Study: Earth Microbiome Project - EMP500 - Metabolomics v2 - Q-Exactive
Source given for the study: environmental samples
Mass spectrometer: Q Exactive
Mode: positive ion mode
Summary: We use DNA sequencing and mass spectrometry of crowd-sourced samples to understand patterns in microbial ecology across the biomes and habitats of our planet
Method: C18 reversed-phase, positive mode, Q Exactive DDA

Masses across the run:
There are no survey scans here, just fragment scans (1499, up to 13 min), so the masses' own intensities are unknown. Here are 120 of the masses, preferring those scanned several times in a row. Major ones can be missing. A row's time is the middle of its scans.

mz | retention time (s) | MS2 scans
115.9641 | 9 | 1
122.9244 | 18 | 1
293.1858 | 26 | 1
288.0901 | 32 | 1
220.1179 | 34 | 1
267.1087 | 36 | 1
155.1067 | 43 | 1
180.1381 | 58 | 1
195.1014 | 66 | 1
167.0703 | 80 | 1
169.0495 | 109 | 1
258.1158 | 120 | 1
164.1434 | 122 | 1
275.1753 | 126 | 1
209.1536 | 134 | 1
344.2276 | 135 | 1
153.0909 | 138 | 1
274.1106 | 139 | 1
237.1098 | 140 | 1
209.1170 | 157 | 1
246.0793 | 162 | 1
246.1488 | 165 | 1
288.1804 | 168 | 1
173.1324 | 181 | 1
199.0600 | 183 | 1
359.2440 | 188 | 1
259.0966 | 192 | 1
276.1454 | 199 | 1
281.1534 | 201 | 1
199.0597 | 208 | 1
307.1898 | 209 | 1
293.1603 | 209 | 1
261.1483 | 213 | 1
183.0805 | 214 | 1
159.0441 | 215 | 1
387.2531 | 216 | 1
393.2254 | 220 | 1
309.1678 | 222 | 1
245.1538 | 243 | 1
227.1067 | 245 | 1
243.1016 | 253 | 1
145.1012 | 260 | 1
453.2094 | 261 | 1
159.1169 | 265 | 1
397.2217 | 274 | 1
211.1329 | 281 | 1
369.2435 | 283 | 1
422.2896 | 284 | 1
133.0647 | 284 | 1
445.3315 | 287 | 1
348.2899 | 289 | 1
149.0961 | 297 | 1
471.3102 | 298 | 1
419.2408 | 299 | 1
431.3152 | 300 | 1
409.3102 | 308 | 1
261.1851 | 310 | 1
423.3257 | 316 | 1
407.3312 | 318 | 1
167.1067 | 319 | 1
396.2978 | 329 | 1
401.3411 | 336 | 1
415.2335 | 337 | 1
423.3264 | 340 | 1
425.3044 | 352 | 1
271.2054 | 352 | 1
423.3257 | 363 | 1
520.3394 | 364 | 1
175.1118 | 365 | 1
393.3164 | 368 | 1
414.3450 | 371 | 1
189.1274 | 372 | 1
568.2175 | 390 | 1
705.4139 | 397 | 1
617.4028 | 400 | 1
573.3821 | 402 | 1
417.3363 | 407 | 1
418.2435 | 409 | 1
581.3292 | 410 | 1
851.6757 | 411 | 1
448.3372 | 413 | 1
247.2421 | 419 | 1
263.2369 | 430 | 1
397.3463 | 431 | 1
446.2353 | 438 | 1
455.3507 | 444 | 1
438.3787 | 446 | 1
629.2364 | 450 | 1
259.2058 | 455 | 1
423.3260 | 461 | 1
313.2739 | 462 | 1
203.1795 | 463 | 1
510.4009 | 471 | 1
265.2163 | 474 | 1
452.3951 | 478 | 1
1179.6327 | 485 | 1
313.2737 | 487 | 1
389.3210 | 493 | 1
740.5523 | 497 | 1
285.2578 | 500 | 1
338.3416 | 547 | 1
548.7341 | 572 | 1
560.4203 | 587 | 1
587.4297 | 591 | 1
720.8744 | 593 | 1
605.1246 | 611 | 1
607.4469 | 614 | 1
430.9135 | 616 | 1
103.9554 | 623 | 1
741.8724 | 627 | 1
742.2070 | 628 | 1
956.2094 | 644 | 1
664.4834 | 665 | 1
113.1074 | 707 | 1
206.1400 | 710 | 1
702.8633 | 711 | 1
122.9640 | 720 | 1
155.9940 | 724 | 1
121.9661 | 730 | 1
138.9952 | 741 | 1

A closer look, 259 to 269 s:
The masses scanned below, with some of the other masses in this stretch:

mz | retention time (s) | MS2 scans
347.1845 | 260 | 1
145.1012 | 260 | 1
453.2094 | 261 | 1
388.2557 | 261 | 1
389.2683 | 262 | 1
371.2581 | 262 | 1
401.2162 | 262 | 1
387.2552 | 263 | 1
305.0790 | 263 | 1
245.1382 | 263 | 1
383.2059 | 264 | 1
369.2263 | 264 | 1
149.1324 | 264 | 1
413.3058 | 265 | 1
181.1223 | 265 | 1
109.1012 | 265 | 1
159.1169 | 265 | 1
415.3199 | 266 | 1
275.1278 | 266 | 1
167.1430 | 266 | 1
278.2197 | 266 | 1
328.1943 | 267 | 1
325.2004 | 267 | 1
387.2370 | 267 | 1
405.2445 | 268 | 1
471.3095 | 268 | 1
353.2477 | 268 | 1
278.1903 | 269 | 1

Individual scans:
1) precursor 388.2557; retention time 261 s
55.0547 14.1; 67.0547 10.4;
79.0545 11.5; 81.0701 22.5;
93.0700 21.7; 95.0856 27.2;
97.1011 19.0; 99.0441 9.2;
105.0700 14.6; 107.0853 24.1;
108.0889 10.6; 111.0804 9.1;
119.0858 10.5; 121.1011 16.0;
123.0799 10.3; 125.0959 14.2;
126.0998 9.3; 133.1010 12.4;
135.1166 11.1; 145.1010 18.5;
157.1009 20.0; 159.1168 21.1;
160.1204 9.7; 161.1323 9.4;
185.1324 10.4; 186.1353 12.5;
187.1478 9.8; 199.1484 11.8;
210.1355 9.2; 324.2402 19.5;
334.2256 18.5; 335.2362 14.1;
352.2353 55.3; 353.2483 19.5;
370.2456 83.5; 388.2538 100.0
Ion formula probably C24H35O4+. What was isolated is the M+1 isotope of that ion. (p = 0.76)

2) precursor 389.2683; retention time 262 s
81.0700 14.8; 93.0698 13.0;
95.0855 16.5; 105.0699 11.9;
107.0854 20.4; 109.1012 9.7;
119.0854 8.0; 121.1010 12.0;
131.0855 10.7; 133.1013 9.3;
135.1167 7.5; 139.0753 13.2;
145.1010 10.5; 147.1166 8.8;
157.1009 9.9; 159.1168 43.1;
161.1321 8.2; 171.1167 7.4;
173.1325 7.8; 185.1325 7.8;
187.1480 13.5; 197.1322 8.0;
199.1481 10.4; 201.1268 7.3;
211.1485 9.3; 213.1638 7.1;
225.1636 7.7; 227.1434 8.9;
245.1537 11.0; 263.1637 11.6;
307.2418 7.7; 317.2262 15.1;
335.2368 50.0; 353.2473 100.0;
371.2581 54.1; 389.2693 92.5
Ion formula C24H37O4+; adduct and structure open. (p = 1.00). Likely class: Steroids and steroid derivatives.
Annotated peaks:
m/z 81.0700 C6H9+
m/z 93.0698 C7H9+
m/z 95.0855 C7H11+
m/z 105.0699 C8H9+
m/z 107.0854 C8H11+
m/z 109.1012 C8H13+
m/z 119.0854 C9H11+
m/z 131.0855 C10H11+
m/z 139.0753 C8H11O2+
m/z 157.1009 C12H13+
m/z 159.1168 C12H15+
m/z 161.1321 C12H17+
m/z 171.1167 C13H15+
m/z 173.1325 C13H17+
m/z 185.1325 C14H17+
m/z 187.1480 C14H19+
m/z 197.1322 C15H17+
m/z 199.1481 C15H19+
m/z 201.1268 C14H17O+
m/z 211.1485 C16H19+
m/z 213.1638 C16H21+
m/z 225.1636 C17H21+
m/z 227.1434 C16H19O+
m/z 245.1537 C16H21O2+
m/z 263.1637 C16H23O3+
m/z 307.2418 C23H31+
m/z 317.2262 C24H29+
m/z 335.2368 C24H31O+ loss of 3 H2O
m/z 353.2473 C24H33O2+ loss of 2 H2O
m/z 371.2581 C24H35O3+ loss of H2O
m/z 389.2693 C24H37O4+ precursor

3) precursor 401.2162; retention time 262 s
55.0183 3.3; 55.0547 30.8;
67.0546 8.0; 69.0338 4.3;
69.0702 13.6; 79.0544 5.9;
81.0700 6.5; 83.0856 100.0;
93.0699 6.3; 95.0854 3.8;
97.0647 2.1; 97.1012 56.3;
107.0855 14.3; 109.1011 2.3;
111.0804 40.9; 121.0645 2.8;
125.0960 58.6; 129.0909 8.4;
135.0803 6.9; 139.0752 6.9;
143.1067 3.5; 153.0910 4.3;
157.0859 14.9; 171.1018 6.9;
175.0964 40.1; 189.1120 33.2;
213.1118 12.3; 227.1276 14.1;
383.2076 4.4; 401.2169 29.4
Ion formula probably C20H33O8+. (p = 0.70).
Annotated peaks:
m/z 55.0547 C4H7+
m/z 67.0546 C5H7+
m/z 69.0338 C4H5O+
m/z 69.0702 C5H9+
m/z 79.0544 C6H7+
m/z 81.0700 C6H9+
m/z 83.0856 C6H11+
m/z 93.0699 C7H9+
m/z 97.1012 C7H13+
m/z 107.0855 C8H11+
m/z 111.0804 C7H11O+
m/z 125.0960 C8H13O+
m/z 129.0909 C7H13O2+
m/z 135.0803 C9H11O+
m/z 139.0752 C8H11O2+
m/z 153.0910 C9H13O2+
m/z 157.0859 C8H13O3+
m/z 171.1018 C9H15O3+
m/z 175.0964 C8H15O4+
m/z 189.1120 C9H17O4+
m/z 213.1118 C11H17O4+
m/z 227.1276 C12H19O4+
m/z 383.2076 C20H31O7+ loss of H2O
m/z 401.2169 C20H33O8+ precursor

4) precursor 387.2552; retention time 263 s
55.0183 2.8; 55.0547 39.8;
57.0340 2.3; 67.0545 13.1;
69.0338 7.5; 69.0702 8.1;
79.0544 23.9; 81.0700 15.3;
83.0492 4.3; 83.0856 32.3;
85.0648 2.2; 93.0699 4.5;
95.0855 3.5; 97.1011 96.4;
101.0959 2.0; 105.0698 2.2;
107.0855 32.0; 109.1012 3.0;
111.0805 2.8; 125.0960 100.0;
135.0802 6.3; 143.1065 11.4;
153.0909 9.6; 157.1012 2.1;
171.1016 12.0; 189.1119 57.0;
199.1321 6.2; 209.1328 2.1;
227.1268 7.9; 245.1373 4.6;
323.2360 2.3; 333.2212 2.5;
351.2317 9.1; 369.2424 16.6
Ion formula probably C24H35O4+. (p = 0.80).
Annotated peaks:
m/z 55.0547 C4H7+
m/z 67.0545 C5H7+
m/z 69.0338 C4H5O+
m/z 69.0702 C5H9+
m/z 79.0544 C6H7+
m/z 81.0700 C6H9+
m/z 83.0492 C5H7O+
m/z 83.0856 C6H11+
m/z 93.0699 C7H9+
m/z 97.1011 C7H13+
m/z 107.0855 C8H11+
m/z 125.0960 C8H13O+
m/z 135.0802 C9H11O+
m/z 143.1065 C8H15O2+
m/z 153.0909 C9H13O2+
m/z 171.1016 C9H15O3+
m/z 189.1119 C9H17O4+
m/z 199.1321 C11H19O3+
m/z 227.1268 C12H19O4+
m/z 351.2317 C24H31O2+ loss of 2 H2O
m/z 369.2424 C24H33O3+ loss of H2O

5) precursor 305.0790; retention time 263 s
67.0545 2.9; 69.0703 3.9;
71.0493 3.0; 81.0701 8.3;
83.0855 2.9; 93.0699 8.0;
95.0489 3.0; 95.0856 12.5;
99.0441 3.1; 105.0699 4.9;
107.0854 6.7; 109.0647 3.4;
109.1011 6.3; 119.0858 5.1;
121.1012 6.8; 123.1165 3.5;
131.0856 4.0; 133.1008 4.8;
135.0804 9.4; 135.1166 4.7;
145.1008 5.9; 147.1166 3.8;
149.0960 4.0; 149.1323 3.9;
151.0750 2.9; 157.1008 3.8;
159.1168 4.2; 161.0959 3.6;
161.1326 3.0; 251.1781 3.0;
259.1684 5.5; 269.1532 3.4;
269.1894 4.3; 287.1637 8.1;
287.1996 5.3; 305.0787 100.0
Ion formula probably C17H14NaO4+. Another ion of the same compound would help confirm this.

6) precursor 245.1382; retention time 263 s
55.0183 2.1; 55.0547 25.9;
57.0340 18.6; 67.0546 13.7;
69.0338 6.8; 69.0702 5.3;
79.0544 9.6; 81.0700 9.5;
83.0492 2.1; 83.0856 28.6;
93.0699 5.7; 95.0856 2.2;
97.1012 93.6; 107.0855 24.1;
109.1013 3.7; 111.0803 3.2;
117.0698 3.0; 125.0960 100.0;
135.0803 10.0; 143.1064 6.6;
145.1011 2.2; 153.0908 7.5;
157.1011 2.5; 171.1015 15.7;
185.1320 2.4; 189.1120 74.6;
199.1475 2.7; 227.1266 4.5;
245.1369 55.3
Level 3: related to the [M+H]+ ion of Diethyl 2-methyl-3-oxosuccinate, CCOC(=O)C(=O)C(C)C(=O)OCC, with +C3H6 (+42.0470 Da). 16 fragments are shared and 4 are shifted. So [M+H]+ of C12H20O5. Treat the relationship as a lead only.
Annotated peaks:
m/z 55.0547 C4H7+
m/z 57.0340 C3H5O+
m/z 67.0546 C5H7+
m/z 69.0338 C4H5O+
m/z 69.0702 C5H9+
m/z 79.0544 C6H7+
m/z 81.0700 C6H9+
m/z 83.0856 C6H11+
m/z 93.0699 C7H9+
m/z 97.1012 C7H13+
m/z 107.0855 C8H11+
m/z 109.1013 C8H13+
m/z 111.0803 C7H11O+
m/z 125.0960 C8H13O+
m/z 135.0803 C9H11O+
m/z 153.0908 C9H13O2+ loss of C3H8O3
m/z 171.1015 C9H15O3+ loss of C3H6O2
m/z 189.1120 C9H17O4+ loss of C3H4O
m/z 245.1369 C12H21O5+ precursor

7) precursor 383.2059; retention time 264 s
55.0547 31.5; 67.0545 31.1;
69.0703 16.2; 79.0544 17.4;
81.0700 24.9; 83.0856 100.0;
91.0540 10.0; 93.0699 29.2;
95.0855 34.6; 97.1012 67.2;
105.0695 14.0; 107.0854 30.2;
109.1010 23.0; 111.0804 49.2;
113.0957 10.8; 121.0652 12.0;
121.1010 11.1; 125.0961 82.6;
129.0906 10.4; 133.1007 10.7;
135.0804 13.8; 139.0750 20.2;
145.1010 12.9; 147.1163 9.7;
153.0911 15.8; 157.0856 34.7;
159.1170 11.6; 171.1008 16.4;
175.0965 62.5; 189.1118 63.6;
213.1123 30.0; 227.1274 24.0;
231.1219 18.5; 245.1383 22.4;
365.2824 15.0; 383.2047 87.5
Ion formula probably C20H31O7+. A better scan would help confirm this. (p = 0.78).
Annotated peaks:
m/z 55.0547 C4H7+
m/z 67.0545 C5H7+
m/z 69.0703 C5H9+
m/z 79.0544 C6H7+
m/z 81.0700 C6H9+
m/z 83.0856 C6H11+
m/z 91.0540 C7H7+
m/z 93.0699 C7H9+
m/z 95.0855 C7H11+
m/z 97.1012 C7H13+
m/z 105.0695 C8H9+
m/z 107.0854 C8H11+
m/z 109.1010 C8H13+
m/z 111.0804 C7H11O+
m/z 113.0957 C7H13O+
m/z 121.0652 C8H9O+
m/z 125.0961 C8H13O+
m/z 129.0906 C7H13O2+
m/z 135.0804 C9H11O+
m/z 139.0750 C8H11O2+
m/z 153.0911 C9H13O2+
m/z 157.0856 C8H13O3+
m/z 159.1170 C12H15+
m/z 171.1008 C9H15O3+
m/z 175.0965 C8H15O4+
m/z 189.1118 C9H17O4+
m/z 213.1123 C11H17O4+
m/z 227.1274 C12H19O4+
m/z 231.1219 C11H19O5+
m/z 245.1383 C12H21O5+
m/z 383.2047 C20H31O7+ precursor

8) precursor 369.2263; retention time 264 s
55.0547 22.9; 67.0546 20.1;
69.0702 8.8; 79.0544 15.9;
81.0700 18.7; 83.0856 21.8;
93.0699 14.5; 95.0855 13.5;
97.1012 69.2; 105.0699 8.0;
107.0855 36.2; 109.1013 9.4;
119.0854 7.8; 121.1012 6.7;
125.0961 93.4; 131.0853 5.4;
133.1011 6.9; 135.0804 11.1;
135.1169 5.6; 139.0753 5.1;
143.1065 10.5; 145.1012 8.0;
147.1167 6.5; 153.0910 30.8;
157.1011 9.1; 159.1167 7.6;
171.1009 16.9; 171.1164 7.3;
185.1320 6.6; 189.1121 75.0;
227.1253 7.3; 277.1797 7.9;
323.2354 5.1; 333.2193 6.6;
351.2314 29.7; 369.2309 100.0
Fragments with one fitting formula: 159.1167 C12H15+, 157.1011 C12H13+, 153.0910 C9H13O2+, 143.1065 C8H15O2+, 135.0804 C9H11O+, 131.0853 C10H11+, 125.0961 C8H13O+, 119.0854 C9H11+, 109.1013 C8H13+, 107.0855 C8H11+, 105.0699 C8H9+, 97.1012 C7H13+, 95.0855 C7H11+, 93.0699 C7H9+, 83.0856 C6H11+, 81.0700 C6H9+, 79.0544 C6H7+, 69.0702 C5H9+, 67.0546 C5H7+, 55.0547 C4H7+. Tentative formulas, best first: C20H33O6+, score 0.36. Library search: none. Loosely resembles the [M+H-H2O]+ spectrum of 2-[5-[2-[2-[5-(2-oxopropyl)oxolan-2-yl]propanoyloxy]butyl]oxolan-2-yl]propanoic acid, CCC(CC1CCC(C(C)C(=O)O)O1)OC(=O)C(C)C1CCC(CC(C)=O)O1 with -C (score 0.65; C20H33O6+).

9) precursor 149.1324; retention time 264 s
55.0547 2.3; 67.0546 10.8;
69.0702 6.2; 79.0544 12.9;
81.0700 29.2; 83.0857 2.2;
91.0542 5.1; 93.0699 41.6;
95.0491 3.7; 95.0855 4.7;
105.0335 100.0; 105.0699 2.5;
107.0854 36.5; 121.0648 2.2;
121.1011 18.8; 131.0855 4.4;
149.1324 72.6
Ion formula C11H17+; adduct and structure open. (p = 1.00).
Annotated peaks:
m/z 67.0546 C5H7+ loss of C6H10
m/z 69.0702 C5H9+ loss of C6H8
m/z 79.0544 C6H7+ loss of C5H10
m/z 81.0700 C6H9+ loss of C5H8
m/z 91.0542 C7H7+ loss of C4H10
m/z 93.0699 C7H9+ loss of C4H8
m/z 95.0855 C7H11+ loss of C4H6
m/z 107.0854 C8H11+ loss of C3H6
m/z 149.1324 C11H17+ precursor

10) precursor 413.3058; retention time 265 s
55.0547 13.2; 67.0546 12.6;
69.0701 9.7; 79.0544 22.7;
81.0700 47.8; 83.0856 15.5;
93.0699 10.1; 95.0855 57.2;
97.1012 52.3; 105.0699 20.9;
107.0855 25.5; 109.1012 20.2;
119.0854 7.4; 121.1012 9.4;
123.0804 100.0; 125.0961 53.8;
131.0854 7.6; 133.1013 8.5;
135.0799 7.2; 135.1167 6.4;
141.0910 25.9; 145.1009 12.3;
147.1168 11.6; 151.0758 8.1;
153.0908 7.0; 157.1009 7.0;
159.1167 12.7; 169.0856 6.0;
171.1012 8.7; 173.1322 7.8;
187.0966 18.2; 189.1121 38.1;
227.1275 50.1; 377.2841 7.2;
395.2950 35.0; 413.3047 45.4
Ion formula C27H41O3+; adduct and structure open. A better scan would help confirm this. (p = 0.94).
Annotated peaks:
m/z 55.0547 C4H7+
m/z 67.0546 C5H7+
m/z 69.0701 C5H9+
m/z 79.0544 C6H7+
m/z 81.0700 C6H9+
m/z 83.0856 C6H11+
m/z 93.0699 C7H9+
m/z 95.0855 C7H11+
m/z 97.1012 C7H13+
m/z 105.0699 C8H9+
m/z 107.0855 C8H11+
m/z 109.1012 C8H13+
m/z 119.0854 C9H11+
m/z 123.0804 C8H11O+
m/z 125.0961 C8H13O+
m/z 131.0854 C10H11+
m/z 135.0799 C9H11O+
m/z 141.0910 C8H13O2+
m/z 151.0758 C9H11O2+
m/z 153.0908 C9H13O2+
m/z 157.1009 C12H13+
m/z 159.1167 C12H15+
m/z 169.0856 C9H13O3+
m/z 171.1012 C9H15O3+
m/z 173.1322 C13H17+
m/z 377.2841 C27H37O+ loss of 2 H2O
m/z 395.2950 C27H39O2+ loss of H2O
m/z 413.3047 C27H41O3+ precursor

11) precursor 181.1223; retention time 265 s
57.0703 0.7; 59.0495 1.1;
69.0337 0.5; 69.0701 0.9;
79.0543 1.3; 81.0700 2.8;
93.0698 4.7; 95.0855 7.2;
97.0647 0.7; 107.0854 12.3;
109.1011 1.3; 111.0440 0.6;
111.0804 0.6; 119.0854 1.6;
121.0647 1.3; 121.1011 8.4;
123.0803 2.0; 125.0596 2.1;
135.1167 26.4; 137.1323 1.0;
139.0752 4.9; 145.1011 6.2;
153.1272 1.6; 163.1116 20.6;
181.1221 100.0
C11H16O2, seen as [M+H]+. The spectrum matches Dihydroactinidiolide, CC1(C)CCCC2(C)OC(=O)C=C12 (MSI level 2).
Annotated peaks:
m/z 57.0703 C4H9+
m/z 59.0495 C3H7O+
m/z 69.0337 C4H5O+
m/z 69.0701 C5H9+
m/z 79.0543 C6H7+
m/z 81.0700 C6H9+
m/z 93.0698 C7H9+ loss of C4H8O2
m/z 95.0855 C7H11+ loss of C4H6O2
m/z 97.0647 C6H9O+ loss of C5H8O
m/z 107.0854 C8H11+ loss of C3H6O2
m/z 109.1011 C8H13+ loss of C3H4O2
m/z 111.0440 C6H7O2+ loss of C5H10
m/z 119.0854 C9H11+ loss of C2H6O2
m/z 121.0647 C8H9O+ loss of C3H8O
m/z 123.0803 C8H11O+ loss of C3H6O
m/z 125.0596 C7H9O2+ loss of C4H8
m/z 137.1323 C10H17+ loss of CO2
m/z 139.0752 C8H11O2+ loss of C3H6
m/z 153.1272 C10H17O+ loss of CO
m/z 163.1116 C11H15O+ loss of H2O
m/z 181.1221 C11H17O2+ precursor

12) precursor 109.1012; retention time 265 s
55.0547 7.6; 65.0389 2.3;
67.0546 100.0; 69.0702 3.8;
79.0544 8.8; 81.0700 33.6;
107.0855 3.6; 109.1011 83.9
Ion formula C8H13+; adduct and structure open. May be an in-source fragment. (p = 1.00).
Annotated peaks:
m/z 55.0547 C4H7+ loss of C4H6
m/z 67.0546 C5H7+ loss of C3H6
m/z 79.0544 C6H7+ loss of C2H6
m/z 81.0700 C6H9+ loss of C2H4
m/z 109.1011 C8H13+ precursor

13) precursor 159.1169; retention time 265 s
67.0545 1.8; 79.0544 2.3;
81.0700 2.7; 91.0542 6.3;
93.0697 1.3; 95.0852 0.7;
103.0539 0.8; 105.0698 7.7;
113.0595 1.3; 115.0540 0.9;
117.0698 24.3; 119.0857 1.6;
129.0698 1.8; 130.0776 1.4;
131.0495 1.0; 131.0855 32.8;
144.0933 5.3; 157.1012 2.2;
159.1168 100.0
Ion formula C12H15+; adduct and structure open. May be an in-source fragment. (p = 1.00).
Annotated peaks:
m/z 67.0545 C5H7+ loss of C7H8
m/z 79.0544 C6H7+ loss of C6H8
m/z 81.0700 C6H9+ loss of C6H6
m/z 91.0542 C7H7+ loss of C5H8
m/z 105.0698 C8H9+ loss of C4H6
m/z 117.0698 C9H9+ loss of C3H6
m/z 119.0857 C9H11+ loss of C3H4
m/z 129.0698 C10H9+ loss of C2H6
m/z 131.0855 C10H11+ loss of C2H4
m/z 144.0933 C11H12+•
m/z 159.1168 C12H15+ precursor

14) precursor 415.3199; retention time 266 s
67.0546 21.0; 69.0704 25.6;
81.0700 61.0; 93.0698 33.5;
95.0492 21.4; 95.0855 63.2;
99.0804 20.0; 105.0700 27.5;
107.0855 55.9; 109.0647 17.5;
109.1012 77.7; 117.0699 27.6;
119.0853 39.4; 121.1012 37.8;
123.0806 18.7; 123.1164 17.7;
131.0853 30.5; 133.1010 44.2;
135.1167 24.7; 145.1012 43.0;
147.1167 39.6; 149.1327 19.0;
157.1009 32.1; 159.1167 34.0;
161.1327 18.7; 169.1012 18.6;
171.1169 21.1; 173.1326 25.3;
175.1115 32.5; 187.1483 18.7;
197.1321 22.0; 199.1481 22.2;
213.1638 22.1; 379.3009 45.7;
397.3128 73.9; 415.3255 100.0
Fragments with one fitting formula: 173.1326 C13H17+, 171.1169 C13H15+, 169.1012 C13H13+, 161.1327 C12H17+, 159.1167 C12H15+, 157.1009 C12H13+, 149.1327 C11H17+, 131.0853 C10H11+, 123.1164 C9H15+, 123.0806 C8H11O+, 119.0853 C9H11+, 117.0699 C9H9+, 109.1012 C8H13+, 109.0647 C7H9O+, 107.0855 C8H11+, 105.0700 C8H9+, 99.0804 C6H11O+, 95.0855 C7H11+, 95.0492 C6H7O+, 93.0698 C7H9+, 81.0700 C6H9+, 69.0704 C5H9+, 67.0546 C5H7+. Formula: undetermined. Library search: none.

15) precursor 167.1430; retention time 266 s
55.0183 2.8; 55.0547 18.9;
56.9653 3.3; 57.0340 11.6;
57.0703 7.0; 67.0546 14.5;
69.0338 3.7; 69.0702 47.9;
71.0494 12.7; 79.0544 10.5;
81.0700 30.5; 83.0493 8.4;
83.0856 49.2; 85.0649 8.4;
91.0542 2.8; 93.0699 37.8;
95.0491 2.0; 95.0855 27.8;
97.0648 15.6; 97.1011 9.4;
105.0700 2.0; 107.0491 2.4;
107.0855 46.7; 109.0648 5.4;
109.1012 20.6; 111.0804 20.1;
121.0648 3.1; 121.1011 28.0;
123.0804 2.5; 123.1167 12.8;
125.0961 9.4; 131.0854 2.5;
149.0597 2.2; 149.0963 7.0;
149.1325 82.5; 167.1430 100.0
Ion formula C11H19O+; adduct and structure open. (p = 1.00).
Annotated peaks:
m/z 55.0547 C4H7+
m/z 57.0340 C3H5O+
m/z 57.0703 C4H9+
m/z 67.0546 C5H7+
m/z 69.0338 C4H5O+ loss of C7H14
m/z 69.0702 C5H9+ loss of C6H10O
m/z 71.0494 C4H7O+ loss of C7H12
m/z 79.0544 C6H7+ loss of C5H12O
m/z 81.0700 C6H9+ loss of C5H10O
m/z 83.0493 C5H7O+ loss of C6H12
m/z 83.0856 C6H11+ loss of C5H8O
m/z 85.0649 C5H9O+ loss of C6H10
m/z 93.0699 C7H9+ loss of C4H10O
m/z 95.0855 C7H11+ loss of C4H8O
m/z 97.0648 C6H9O+ loss of C5H10
m/z 97.1011 C7H13+ loss of C4H6O
m/z 107.0855 C8H11+ loss of C3H8O
m/z 109.0648 C7H9O+ loss of C4H10
m/z 109.1012 C8H13+ loss of C3H6O
m/z 111.0804 C7H11O+ loss of C4H8
m/z 123.1167 C9H15+ loss of C2H4O
m/z 125.0961 C8H13O+ loss of C3H6
m/z 149.1325 C11H17+ loss of H2O
m/z 167.1430 C11H19O+ precursor

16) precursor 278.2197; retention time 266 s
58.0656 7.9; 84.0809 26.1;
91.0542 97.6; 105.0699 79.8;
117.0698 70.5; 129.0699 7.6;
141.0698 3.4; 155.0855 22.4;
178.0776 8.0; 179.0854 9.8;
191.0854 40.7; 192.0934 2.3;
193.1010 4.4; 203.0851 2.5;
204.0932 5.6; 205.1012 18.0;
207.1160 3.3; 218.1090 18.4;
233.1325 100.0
Fragments with one fitting formula: 84.0809 C5H10N+, 58.0656 C3H8N+. Formula: undetermined. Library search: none.

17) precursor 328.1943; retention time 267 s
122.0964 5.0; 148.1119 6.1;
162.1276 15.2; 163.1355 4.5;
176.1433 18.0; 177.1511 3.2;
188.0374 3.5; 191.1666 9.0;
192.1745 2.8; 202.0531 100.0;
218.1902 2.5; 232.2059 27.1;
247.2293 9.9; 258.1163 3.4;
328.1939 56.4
Tentative formulas, best first: C17H30NO3S+, score 0.88. The first would be C17H29NO3S as [M+H]+. Assuming C17H30NO3S+: fragments: 232.2059 C16H26N+, 202.0531 C8H12NO3S+, 176.1433 C12H18N+, 162.1276 C11H16N+, 148.1119 C10H14N+, 122.0964 C8H12N+. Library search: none.

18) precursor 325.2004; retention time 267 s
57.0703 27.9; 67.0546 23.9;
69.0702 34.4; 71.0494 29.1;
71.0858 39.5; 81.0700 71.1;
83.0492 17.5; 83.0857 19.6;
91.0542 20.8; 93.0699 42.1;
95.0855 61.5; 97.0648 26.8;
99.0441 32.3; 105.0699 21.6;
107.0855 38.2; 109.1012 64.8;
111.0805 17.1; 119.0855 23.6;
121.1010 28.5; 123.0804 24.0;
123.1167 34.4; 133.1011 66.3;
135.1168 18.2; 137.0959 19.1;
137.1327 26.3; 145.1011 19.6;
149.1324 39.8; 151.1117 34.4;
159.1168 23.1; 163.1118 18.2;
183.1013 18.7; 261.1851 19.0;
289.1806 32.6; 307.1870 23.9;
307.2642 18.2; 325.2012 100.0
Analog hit: FA 18:3;O2 | [M+H-H2O]+ | delta +31.9898 | +O2. (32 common, 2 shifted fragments) That gives C18H29O5+. The scaffold is a hypothesis.
Annotated peaks:
m/z 67.0546 C5H7+
m/z 69.0702 C5H9+
m/z 71.0494 C4H7O+
m/z 81.0700 C6H9+
m/z 83.0492 C5H7O+
m/z 83.0857 C6H11+
m/z 91.0542 C7H7+
m/z 93.0699 C7H9+
m/z 95.0855 C7H11+
m/z 97.0648 C6H9O+
m/z 99.0441 C5H7O2+
m/z 105.0699 C8H9+
m/z 107.0855 C8H11+
m/z 109.1012 C8H13+
m/z 111.0805 C7H11O+
m/z 119.0855 C9H11+
m/z 123.0804 C8H11O+
m/z 123.1167 C9H15+
m/z 137.0959 C9H13O+
m/z 151.1117 C10H15O+
m/z 159.1168 C12H15+
m/z 163.1118 C11H15O+
m/z 183.1013 C10H15O3+
m/z 325.2012 C18H29O5+ precursor

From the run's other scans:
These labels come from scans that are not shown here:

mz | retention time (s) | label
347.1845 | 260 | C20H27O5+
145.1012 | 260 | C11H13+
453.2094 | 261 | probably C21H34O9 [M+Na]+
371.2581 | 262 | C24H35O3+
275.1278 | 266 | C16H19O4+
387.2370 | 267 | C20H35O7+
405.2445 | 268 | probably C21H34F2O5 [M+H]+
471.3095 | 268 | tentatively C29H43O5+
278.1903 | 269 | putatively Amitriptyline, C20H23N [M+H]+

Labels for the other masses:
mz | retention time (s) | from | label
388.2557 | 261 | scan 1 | perhaps an isotope peak of C24H35O4+
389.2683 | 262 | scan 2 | C24H37O4+
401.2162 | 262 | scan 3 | tentatively C20H33O8+
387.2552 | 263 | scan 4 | tentatively C24H35O4+
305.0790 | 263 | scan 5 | tentatively C17H14NaO4+
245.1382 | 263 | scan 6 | probably C12H20O5 [M+H]+
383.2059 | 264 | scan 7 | tentatively C20H31O7+
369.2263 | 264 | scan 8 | no label
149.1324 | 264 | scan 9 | C11H17+
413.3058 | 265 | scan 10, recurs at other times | probably C27H41O3+ (perhaps background, or a peak's tail)
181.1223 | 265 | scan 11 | putatively Dihydroactinidiolide, C11H16O2 [M+H]+
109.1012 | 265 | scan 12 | C8H13+
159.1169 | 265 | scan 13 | C12H15+
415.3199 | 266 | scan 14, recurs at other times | no label (perhaps background, or a peak's tail)
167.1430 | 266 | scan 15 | C11H19O+
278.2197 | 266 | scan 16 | no label
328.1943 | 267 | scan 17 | no label
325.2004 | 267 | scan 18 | C18H29O5+
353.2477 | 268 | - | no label